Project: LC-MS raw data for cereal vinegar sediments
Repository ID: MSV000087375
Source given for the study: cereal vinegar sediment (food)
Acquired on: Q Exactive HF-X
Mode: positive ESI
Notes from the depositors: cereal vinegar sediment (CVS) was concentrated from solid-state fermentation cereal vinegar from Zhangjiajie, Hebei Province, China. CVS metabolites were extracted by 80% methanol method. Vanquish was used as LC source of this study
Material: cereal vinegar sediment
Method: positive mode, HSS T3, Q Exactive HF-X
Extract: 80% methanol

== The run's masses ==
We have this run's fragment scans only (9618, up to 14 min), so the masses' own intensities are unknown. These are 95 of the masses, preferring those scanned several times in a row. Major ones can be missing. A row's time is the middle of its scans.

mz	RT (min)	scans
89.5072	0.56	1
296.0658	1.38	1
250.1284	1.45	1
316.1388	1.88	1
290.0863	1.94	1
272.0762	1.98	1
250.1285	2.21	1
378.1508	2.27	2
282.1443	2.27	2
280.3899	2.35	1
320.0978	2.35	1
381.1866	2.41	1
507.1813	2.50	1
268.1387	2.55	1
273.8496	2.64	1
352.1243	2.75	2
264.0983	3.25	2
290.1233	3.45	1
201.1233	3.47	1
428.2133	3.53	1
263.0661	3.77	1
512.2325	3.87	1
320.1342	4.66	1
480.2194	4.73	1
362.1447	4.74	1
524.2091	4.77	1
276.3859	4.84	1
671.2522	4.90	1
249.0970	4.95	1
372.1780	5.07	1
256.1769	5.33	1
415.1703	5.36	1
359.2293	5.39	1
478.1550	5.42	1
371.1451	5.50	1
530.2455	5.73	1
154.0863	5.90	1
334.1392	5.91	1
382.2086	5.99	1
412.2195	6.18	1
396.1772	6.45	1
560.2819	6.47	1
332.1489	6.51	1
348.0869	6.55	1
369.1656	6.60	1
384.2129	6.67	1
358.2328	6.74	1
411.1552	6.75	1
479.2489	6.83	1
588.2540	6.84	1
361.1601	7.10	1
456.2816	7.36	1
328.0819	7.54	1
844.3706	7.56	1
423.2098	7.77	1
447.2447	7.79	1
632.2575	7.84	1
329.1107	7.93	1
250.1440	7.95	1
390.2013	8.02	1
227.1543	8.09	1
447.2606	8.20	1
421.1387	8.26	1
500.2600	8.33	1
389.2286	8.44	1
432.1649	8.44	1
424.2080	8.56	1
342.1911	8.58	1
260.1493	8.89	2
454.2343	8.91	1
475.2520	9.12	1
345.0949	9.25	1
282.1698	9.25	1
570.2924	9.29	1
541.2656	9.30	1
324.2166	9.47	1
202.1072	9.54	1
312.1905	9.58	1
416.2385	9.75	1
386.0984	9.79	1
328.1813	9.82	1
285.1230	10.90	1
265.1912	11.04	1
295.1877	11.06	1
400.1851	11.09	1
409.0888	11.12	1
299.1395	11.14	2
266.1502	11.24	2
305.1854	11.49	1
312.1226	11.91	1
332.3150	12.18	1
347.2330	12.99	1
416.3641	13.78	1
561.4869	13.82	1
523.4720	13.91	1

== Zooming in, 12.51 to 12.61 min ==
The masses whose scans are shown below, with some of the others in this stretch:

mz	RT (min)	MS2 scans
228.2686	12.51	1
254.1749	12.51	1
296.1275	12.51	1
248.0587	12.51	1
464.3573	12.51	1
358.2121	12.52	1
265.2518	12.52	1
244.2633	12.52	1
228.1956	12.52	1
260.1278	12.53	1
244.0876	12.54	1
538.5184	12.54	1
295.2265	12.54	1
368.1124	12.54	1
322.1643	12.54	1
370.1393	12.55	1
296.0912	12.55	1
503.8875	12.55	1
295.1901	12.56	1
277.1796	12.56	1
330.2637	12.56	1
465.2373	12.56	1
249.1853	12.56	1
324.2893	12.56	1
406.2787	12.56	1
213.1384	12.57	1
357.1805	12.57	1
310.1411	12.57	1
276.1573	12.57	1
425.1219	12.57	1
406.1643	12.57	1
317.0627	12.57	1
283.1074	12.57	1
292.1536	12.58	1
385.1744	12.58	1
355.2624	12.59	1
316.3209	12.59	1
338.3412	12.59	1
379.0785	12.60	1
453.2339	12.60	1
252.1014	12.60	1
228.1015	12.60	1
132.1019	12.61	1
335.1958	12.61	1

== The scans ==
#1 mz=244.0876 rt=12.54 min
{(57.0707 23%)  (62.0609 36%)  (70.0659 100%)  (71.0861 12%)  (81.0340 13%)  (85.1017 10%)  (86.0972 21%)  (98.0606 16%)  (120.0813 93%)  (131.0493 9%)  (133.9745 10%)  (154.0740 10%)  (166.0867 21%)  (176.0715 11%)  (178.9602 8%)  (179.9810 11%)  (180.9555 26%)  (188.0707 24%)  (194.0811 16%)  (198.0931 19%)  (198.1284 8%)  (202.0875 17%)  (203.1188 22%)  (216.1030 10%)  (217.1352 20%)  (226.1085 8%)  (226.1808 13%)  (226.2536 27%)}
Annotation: By mass alone: 86.0972 C5H12N+, 62.0609 C2H8NO+, 57.0707 C4H9+. Commonly read as 86.0972 (leucine or isoleucine immonium), though other structures fit.

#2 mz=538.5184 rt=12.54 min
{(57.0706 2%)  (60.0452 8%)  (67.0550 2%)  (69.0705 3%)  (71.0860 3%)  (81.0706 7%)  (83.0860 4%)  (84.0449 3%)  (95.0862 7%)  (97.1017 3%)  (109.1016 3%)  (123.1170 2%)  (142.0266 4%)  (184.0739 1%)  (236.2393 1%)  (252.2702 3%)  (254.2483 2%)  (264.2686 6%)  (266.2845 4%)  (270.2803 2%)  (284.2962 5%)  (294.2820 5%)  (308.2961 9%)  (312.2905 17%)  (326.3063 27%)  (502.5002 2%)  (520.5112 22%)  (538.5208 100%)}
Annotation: Composition C34H68NO3+; not identified further.
Assigned peaks:
- 57.0706 C4H9+
- 60.0452 C2H6NO+
- 67.0550 C5H7+
- 69.0705 C5H9+
- 71.0860 C5H11+
- 81.0706 C6H9+
- 83.0860 C6H11+
- 84.0449 C4H6NO+
- 95.0862 C7H11+
- 97.1017 C7H13+
- 109.1016 C8H13+
- 123.1170 C9H15+
- 236.2393 C16H30N+
- 252.2702 C17H34N+
- 254.2483 C16H32NO+
- 266.2845 C18H36N+
- 270.2803 C17H36NO+
- 284.2962 C18H38NO+
- 308.2961 C20H38NO+
- 312.2905 C19H38NO2+
- 326.3063 C20H40NO2+
- 502.5002 C34H64NO+ (2 H2O lost)
- 520.5112 C34H66NO2+ (H2O lost)
- 538.5208 precursor

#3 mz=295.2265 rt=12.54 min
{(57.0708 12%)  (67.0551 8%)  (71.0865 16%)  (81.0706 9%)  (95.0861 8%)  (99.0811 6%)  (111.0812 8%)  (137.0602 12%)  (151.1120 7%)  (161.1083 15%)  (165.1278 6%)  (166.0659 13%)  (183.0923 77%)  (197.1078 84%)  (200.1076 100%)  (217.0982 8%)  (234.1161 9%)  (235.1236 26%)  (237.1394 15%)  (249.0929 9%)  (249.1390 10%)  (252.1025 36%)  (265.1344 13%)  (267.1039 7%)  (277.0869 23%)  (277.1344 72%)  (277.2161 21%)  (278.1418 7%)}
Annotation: By mass alone: 111.0812 C7H11O+, 99.0811 C6H11O+, 95.0861 C7H11+, 81.0706 C6H9+, 71.0865 C5H11+, 67.0551 C5H7+, 57.0708 C4H9+.

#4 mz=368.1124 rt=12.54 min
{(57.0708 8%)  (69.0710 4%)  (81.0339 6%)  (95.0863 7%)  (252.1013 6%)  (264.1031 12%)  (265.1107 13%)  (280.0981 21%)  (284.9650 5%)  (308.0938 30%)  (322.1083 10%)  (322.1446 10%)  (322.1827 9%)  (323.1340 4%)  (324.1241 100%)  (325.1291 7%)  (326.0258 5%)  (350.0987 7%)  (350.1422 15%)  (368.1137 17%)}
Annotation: Best ion formula, uncertain: C20H18NO6+.
Assigned peaks:
- 57.0708 C4H9+
- 69.0710 C5H9+
- 81.0339 C5H5O+
- 95.0863 C7H11+
- 264.1031 C17H14NO2+ (C3H4O4 lost)
- 265.1107 C17H15NO2+•
- 280.0981 C17H14NO3+ (C3H4O3 lost)
- 308.0938 C18H14NO4+ (C2H4O2 lost)
- 322.1083 C19H16NO4+ (CH2O2 lost)
- 324.1241 C19H18NO4+ (CO2 lost)
- 368.1137 precursor

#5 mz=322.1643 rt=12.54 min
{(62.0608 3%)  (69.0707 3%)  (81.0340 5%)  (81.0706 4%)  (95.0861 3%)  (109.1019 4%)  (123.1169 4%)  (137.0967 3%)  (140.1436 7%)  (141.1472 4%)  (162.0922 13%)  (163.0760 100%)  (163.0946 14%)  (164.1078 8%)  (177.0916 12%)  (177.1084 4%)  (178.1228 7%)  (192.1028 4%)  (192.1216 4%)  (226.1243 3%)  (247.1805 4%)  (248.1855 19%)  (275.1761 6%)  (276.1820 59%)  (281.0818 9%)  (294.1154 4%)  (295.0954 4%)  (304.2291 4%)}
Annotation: Best ion formula, uncertain: C17H24NO5+. Another ion of the same compound would help confirm this.
Assigned peaks:
- 81.0340 C5H5O+
- 81.0706 C6H9+
- 123.1169 C9H15+ (C8H9NO5 lost)
- 140.1436 C9H18N+ (C8H6O5 lost)
- 162.0922 C10H12NO+ (C7H12O4 lost)
- 163.0760 C10H11O2+ (C7H13NO3 lost)
- 164.1078 C10H14NO+ (C7H10O4 lost)
- 177.0916 C11H13O2+ (C6H11NO3 lost)
- 178.1228 C11H16NO+ (C6H8O4 lost)

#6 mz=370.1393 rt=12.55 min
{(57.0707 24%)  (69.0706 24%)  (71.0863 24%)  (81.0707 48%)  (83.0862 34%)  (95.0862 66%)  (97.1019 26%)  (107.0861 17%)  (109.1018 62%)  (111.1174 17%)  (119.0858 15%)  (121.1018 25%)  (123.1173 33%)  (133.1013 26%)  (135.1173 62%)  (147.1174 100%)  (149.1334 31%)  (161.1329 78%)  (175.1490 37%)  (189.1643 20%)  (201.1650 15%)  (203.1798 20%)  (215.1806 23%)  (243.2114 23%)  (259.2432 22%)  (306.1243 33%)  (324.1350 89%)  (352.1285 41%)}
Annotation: C19H20N3O5+ fits the precursor's mass; [M+H]+ of C19H19N3O5. Structure not assigned.
Assigned peaks:
- 57.0707 C4H9+
- 69.0706 C5H9+
- 71.0863 C5H11+
- 81.0707 C6H9+
- 83.0862 C6H11+
- 95.0862 C7H11+
- 97.1019 C7H13+
- 107.0861 C8H11+
- 109.1018 C8H13+
- 119.0858 C9H11+
- 121.1018 C9H13+
- 123.1173 C9H15+
- 133.1013 C10H13+
- 135.1173 C10H15+
- 147.1174 C11H15+
- 306.1243 C18H16N3O2+ (CH2O2 + H2O lost)
- 324.1350 C18H18N3O3+ (CH2O2 lost)

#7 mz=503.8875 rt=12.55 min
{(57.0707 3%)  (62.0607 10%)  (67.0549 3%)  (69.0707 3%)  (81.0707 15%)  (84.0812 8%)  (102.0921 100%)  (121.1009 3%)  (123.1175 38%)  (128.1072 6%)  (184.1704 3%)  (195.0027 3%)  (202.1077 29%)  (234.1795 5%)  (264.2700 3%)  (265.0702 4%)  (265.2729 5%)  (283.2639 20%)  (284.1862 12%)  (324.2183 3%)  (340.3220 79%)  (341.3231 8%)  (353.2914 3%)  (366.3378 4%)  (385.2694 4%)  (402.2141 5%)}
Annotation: By mass alone: 123.1175 C9H15+, 102.0921 C5H12NO+, 84.0812 C5H10N+, 81.0707 C6H9+, 62.0607 C2H8NO+.

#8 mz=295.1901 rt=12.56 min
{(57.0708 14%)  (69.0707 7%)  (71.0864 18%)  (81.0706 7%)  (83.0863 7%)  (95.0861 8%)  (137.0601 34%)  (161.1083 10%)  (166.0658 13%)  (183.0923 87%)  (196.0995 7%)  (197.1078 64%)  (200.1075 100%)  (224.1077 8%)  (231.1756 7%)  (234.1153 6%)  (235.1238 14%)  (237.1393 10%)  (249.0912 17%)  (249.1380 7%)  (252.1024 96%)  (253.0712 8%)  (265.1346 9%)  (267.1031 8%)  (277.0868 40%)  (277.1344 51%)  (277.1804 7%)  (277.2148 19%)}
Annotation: Ion C17H27O4+, likely [M+H]+ of C17H26O4; structure open.

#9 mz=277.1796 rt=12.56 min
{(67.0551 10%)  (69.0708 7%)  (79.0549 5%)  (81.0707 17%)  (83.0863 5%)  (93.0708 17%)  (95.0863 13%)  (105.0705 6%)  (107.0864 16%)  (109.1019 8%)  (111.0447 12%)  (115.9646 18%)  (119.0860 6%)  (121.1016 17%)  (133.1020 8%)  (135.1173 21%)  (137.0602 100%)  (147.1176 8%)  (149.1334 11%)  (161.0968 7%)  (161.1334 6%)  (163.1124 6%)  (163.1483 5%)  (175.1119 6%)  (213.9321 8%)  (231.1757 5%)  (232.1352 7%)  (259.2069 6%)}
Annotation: Appears at about the same time as scan 8, and the two masses fit one molecule, C17H26O4, as [M+H]+ there and [M+H-H2O]+ here. The ion is then C17H25O3+.
Assigned peaks:
- 67.0551 C5H7+
- 69.0708 C5H9+
- 79.0549 C6H7+ (C11H18O3 lost)
- 81.0707 C6H9+ (C11H16O3 lost)
- 83.0863 C6H11+ (C11H14O3 lost)
- 93.0708 C7H9+ (C10H16O3 lost)
- 95.0863 C7H11+ (C10H14O3 lost)
- 105.0705 C8H9+ (C9H16O3 lost)
- 107.0864 C8H11+ (C9H14O3 lost)
- 109.1019 C8H13+ (C9H12O3 lost)
- 111.0447 C6H7O2+ (C11H18O lost)
- 119.0860 C9H11+ (C8H14O3 lost)
- 121.1016 C9H13+ (C8H12O3 lost)
- 133.1020 C10H13+ (C7H12O3 lost)
- 135.1173 C10H15+ (C7H10O3 lost)
- 137.0602 C8H9O2+ (C9H16O lost)
- 147.1176 C11H15+ (C6H10O3 lost)
- 149.1334 C11H17+ (C6H8O3 lost)
- 161.0968 C11H13O+ (C6H12O2 lost)
- 161.1334 C12H17+ (C5H8O3 lost)
- 163.1124 C11H15O+ (C6H10O2 lost)
- 163.1483 C12H19+ (C5H6O3 lost)
- 175.1119 C12H15O+ (C5H10O2 lost)
- 231.1757 C16H23O+ (CH2O2 lost)

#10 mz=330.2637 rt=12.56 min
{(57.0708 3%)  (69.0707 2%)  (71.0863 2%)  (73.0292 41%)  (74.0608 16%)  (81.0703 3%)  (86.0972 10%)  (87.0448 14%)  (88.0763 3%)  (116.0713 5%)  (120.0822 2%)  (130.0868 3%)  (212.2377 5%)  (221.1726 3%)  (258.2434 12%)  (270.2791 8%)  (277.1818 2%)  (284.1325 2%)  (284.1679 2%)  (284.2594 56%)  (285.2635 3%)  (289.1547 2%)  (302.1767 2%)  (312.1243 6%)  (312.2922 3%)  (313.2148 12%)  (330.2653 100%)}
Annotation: Ion C18H36NO4+, likely [M+H]+ of C18H35NO4; structure open.
Assigned peaks:
- 57.0708 C4H9+
- 73.0292 C3H5O2+
- 74.0608 C3H8NO+
- 81.0703 C6H9+
- 86.0972 C5H12N+
- 87.0448 C4H7O2+
- 88.0763 C4H10NO+
- 116.0713 C5H10NO2+
- 130.0868 C6H12NO2+
- 212.2377 C14H30N+ (C4H6O4 lost)
- 258.2434 C15H32NO2+ (C3H4O2 lost)
- 284.2594 C17H34NO2+ (CH2O2 lost)
- 330.2653 precursor

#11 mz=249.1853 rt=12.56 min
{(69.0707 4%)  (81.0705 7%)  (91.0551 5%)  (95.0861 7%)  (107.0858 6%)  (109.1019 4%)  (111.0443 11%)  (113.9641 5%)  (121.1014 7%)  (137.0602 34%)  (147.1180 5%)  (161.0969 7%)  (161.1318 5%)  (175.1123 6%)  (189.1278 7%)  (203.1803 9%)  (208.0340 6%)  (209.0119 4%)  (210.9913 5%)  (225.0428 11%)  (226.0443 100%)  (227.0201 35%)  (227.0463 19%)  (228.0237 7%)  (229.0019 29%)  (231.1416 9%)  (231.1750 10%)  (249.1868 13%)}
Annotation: Composition C16H25O2+; not identified further. Much of the strong signal is not assigned to this ion.

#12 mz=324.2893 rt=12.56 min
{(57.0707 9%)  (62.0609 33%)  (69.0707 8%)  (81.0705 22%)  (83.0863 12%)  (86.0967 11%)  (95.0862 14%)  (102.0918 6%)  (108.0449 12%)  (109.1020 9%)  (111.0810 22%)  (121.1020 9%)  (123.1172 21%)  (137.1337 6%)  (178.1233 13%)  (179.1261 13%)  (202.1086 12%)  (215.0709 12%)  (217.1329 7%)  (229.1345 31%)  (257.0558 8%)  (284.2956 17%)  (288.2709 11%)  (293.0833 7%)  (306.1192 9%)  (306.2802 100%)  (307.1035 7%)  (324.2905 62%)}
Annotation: Tentatively the lipid NAE 18:2 (C20H37NO2, [M+H]+).
Assigned peaks:
- 57.0707 C4H9+
- 62.0609 C2H8NO+
- 69.0707 C5H9+
- 81.0705 C6H9+
- 83.0863 C6H11+
- 86.0967 C5H12N+
- 95.0862 C7H11+
- 102.0918 C5H12NO+
- 108.0449 C6H6NO+
- 109.1020 C8H13+
- 111.0810 C7H11O+
- 121.1020 C9H13+
- 123.1172 C9H15+
- 137.1337 C10H17+ (C10H21NO2 lost)
- 178.1233 C11H16NO+
- 288.2709 C20H34N+ (2 H2O lost)
- 306.2802 C20H36NO+ (H2O lost)
- 324.2905 precursor

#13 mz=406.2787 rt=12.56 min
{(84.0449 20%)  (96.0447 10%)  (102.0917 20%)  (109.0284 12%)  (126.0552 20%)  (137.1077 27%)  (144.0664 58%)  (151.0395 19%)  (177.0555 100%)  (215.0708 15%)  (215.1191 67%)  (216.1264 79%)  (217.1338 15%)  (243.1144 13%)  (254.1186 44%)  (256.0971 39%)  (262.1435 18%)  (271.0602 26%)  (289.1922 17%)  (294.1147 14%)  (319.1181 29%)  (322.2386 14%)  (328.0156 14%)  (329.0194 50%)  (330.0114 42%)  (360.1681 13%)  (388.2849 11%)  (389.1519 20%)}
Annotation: By mass alone: 144.0664 C6H10NO3+, 137.1077 C8H13N2+, 126.0552 C6H8NO2+, 102.0917 C5H12NO+, 96.0447 C5H6NO+, 84.0449 C4H6NO+. Commonly read as 84.0449 (glutamate or glutamine fragment), though other structures fit.

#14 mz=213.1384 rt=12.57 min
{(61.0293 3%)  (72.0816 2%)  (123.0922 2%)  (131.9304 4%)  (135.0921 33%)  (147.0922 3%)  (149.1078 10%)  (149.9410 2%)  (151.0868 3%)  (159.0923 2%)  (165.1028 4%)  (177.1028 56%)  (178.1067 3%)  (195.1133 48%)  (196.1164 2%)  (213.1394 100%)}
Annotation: Neutral losses: C6H6 to 135.0921. By mass alone: 149.1078 C9H13N2+, 135.0921 C8H11N2+.

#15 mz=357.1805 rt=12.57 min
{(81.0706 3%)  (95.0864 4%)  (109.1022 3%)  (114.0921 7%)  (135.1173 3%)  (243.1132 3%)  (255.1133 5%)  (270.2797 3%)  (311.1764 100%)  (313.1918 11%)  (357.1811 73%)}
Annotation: Best ion formula, uncertain: C20H25N2O4+.
Assigned peaks:
- 95.0864 C7H11+
- 114.0921 C6H12NO+
- 255.1133 C15H15N2O2+ (C5H10O2 lost)
- 311.1764 C19H23N2O2+ (CH2O2 lost)
- 313.1918 C19H25N2O2+ (CO2 lost)
- 357.1811 precursor

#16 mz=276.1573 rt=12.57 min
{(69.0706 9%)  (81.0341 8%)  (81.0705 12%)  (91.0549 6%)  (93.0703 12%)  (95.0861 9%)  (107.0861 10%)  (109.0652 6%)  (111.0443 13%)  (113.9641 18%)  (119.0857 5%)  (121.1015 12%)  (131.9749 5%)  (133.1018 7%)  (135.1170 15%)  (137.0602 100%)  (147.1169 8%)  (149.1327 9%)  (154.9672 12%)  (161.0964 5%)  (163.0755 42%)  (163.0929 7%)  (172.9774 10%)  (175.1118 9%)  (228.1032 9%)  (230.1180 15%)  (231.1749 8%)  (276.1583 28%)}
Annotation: Composition C14H23NNaO3+; not identified further. Another ion of the same compound would help confirm this.
Assigned peaks:
- 69.0706 C5H9+
- 81.0341 C5H5O+ (C9H18NNaO2 lost)
- 81.0705 C6H9+ (C8H14NNaO3 lost)
- 91.0549 C7H7+ (C7H16NNaO3 lost)
- 93.0703 C7H9+ (C7H14NNaO3 lost)
- 95.0861 C7H11+ (C7H12NNaO3 lost)
- 107.0861 C8H11+ (C6H12NNaO3 lost)
- 109.0652 C7H9O+ (C7H14NNaO2 lost)
- 111.0443 C6H7O2+ (C8H16NNaO lost)
- 119.0857 C9H11+ (C5H12NNaO3 lost)
- 121.1015 C9H13+ (C5H10NNaO3 lost)
- 133.1018 C10H13+ (C4H10NNaO3 lost)
- 135.1170 C10H15+ (C4H8NNaO3 lost)
- 137.0602 C8H9O2+ (C6H14NNaO lost)
- 147.1169 C11H15+ (C3H8NNaO3 lost)
- 149.1327 C11H17+ (C3H6NNaO3 lost)
- 161.0964 C11H13O+
- 163.0755 C10H11O2+
- 175.1118 C12H15O+
- 276.1583 precursor

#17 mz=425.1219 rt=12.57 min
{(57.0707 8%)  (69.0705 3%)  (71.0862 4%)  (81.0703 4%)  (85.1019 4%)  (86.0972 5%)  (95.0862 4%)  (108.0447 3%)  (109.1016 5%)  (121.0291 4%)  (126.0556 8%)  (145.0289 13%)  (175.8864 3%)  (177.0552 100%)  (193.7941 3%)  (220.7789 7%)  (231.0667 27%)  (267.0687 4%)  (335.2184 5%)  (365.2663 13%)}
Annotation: By mass alone: 126.0556 C6H8NO2+, 109.1016 C8H13+, 57.0707 C4H9+. Candidate ion formulas, none certain: C18H22ClN4O6+ 0.08.

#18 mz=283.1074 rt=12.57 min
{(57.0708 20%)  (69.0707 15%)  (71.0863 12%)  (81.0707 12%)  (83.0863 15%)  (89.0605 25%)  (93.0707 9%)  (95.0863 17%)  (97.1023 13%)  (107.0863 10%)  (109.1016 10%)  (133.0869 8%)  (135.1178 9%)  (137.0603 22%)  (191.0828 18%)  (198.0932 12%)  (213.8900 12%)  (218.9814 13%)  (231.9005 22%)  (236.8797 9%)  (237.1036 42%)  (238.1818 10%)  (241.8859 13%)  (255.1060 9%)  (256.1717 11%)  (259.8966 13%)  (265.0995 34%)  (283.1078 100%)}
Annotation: Best ion formula, uncertain: C16H15N2O3+. The call may need more than this one scan.

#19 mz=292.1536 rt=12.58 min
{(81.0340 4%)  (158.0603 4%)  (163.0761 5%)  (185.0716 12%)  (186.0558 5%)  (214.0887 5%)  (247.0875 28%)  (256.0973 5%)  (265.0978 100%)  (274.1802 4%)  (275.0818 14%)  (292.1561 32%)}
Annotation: Reads as metal adduct ion.

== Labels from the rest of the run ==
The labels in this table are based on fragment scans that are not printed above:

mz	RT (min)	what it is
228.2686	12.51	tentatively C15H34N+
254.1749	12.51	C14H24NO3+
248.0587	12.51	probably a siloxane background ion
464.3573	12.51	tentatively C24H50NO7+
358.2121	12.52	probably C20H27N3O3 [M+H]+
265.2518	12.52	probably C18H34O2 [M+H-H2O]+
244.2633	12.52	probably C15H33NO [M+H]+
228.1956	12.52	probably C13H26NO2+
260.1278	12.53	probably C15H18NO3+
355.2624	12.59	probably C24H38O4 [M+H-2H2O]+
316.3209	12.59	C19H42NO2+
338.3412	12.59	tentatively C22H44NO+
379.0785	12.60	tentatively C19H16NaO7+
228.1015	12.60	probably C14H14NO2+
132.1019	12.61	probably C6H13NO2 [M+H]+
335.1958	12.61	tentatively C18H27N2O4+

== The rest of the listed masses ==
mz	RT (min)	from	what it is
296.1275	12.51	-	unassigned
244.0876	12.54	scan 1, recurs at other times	unassigned (perhaps background, or a peak's tail)
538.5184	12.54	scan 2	C34H68NO3+
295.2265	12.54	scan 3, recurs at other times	unassigned (perhaps background, or a peak's tail)
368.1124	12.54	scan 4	tentatively C20H18NO6+
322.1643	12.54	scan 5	tentatively C17H24NO5+
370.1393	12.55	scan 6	probably C19H19N3O5 [M+H]+
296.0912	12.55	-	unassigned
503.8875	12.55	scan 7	unassigned
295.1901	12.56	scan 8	probably C17H26O4 [M+H]+
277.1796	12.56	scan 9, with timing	probably [M+H-H2O]+ of the molecule that gives 295.1901 (C17H26O4)
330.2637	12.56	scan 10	probably C18H35NO4 [M+H]+
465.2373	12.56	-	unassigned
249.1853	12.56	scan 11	probably C16H25O2+ (the spectrum may be mixed)
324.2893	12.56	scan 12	tentatively NAE 18:2, C20H37NO2 [M+H]+
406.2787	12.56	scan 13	unassigned
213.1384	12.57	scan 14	unassigned
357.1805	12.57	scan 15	tentatively C20H25N2O4+
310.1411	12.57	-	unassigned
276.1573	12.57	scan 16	probably C14H23NNaO3+
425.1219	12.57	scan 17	unassigned
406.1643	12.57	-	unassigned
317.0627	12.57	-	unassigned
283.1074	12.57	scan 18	tentatively C16H15N2O3+
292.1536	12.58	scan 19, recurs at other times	probably a metal adduct ion (perhaps background, or a peak's tail)
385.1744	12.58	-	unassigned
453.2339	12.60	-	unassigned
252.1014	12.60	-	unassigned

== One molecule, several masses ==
- At 12.56 min, 2 masses probably come from one molecule, C17H26O4: 295.1901 [M+H]+ and 277.1796 [M+H-H2O]+.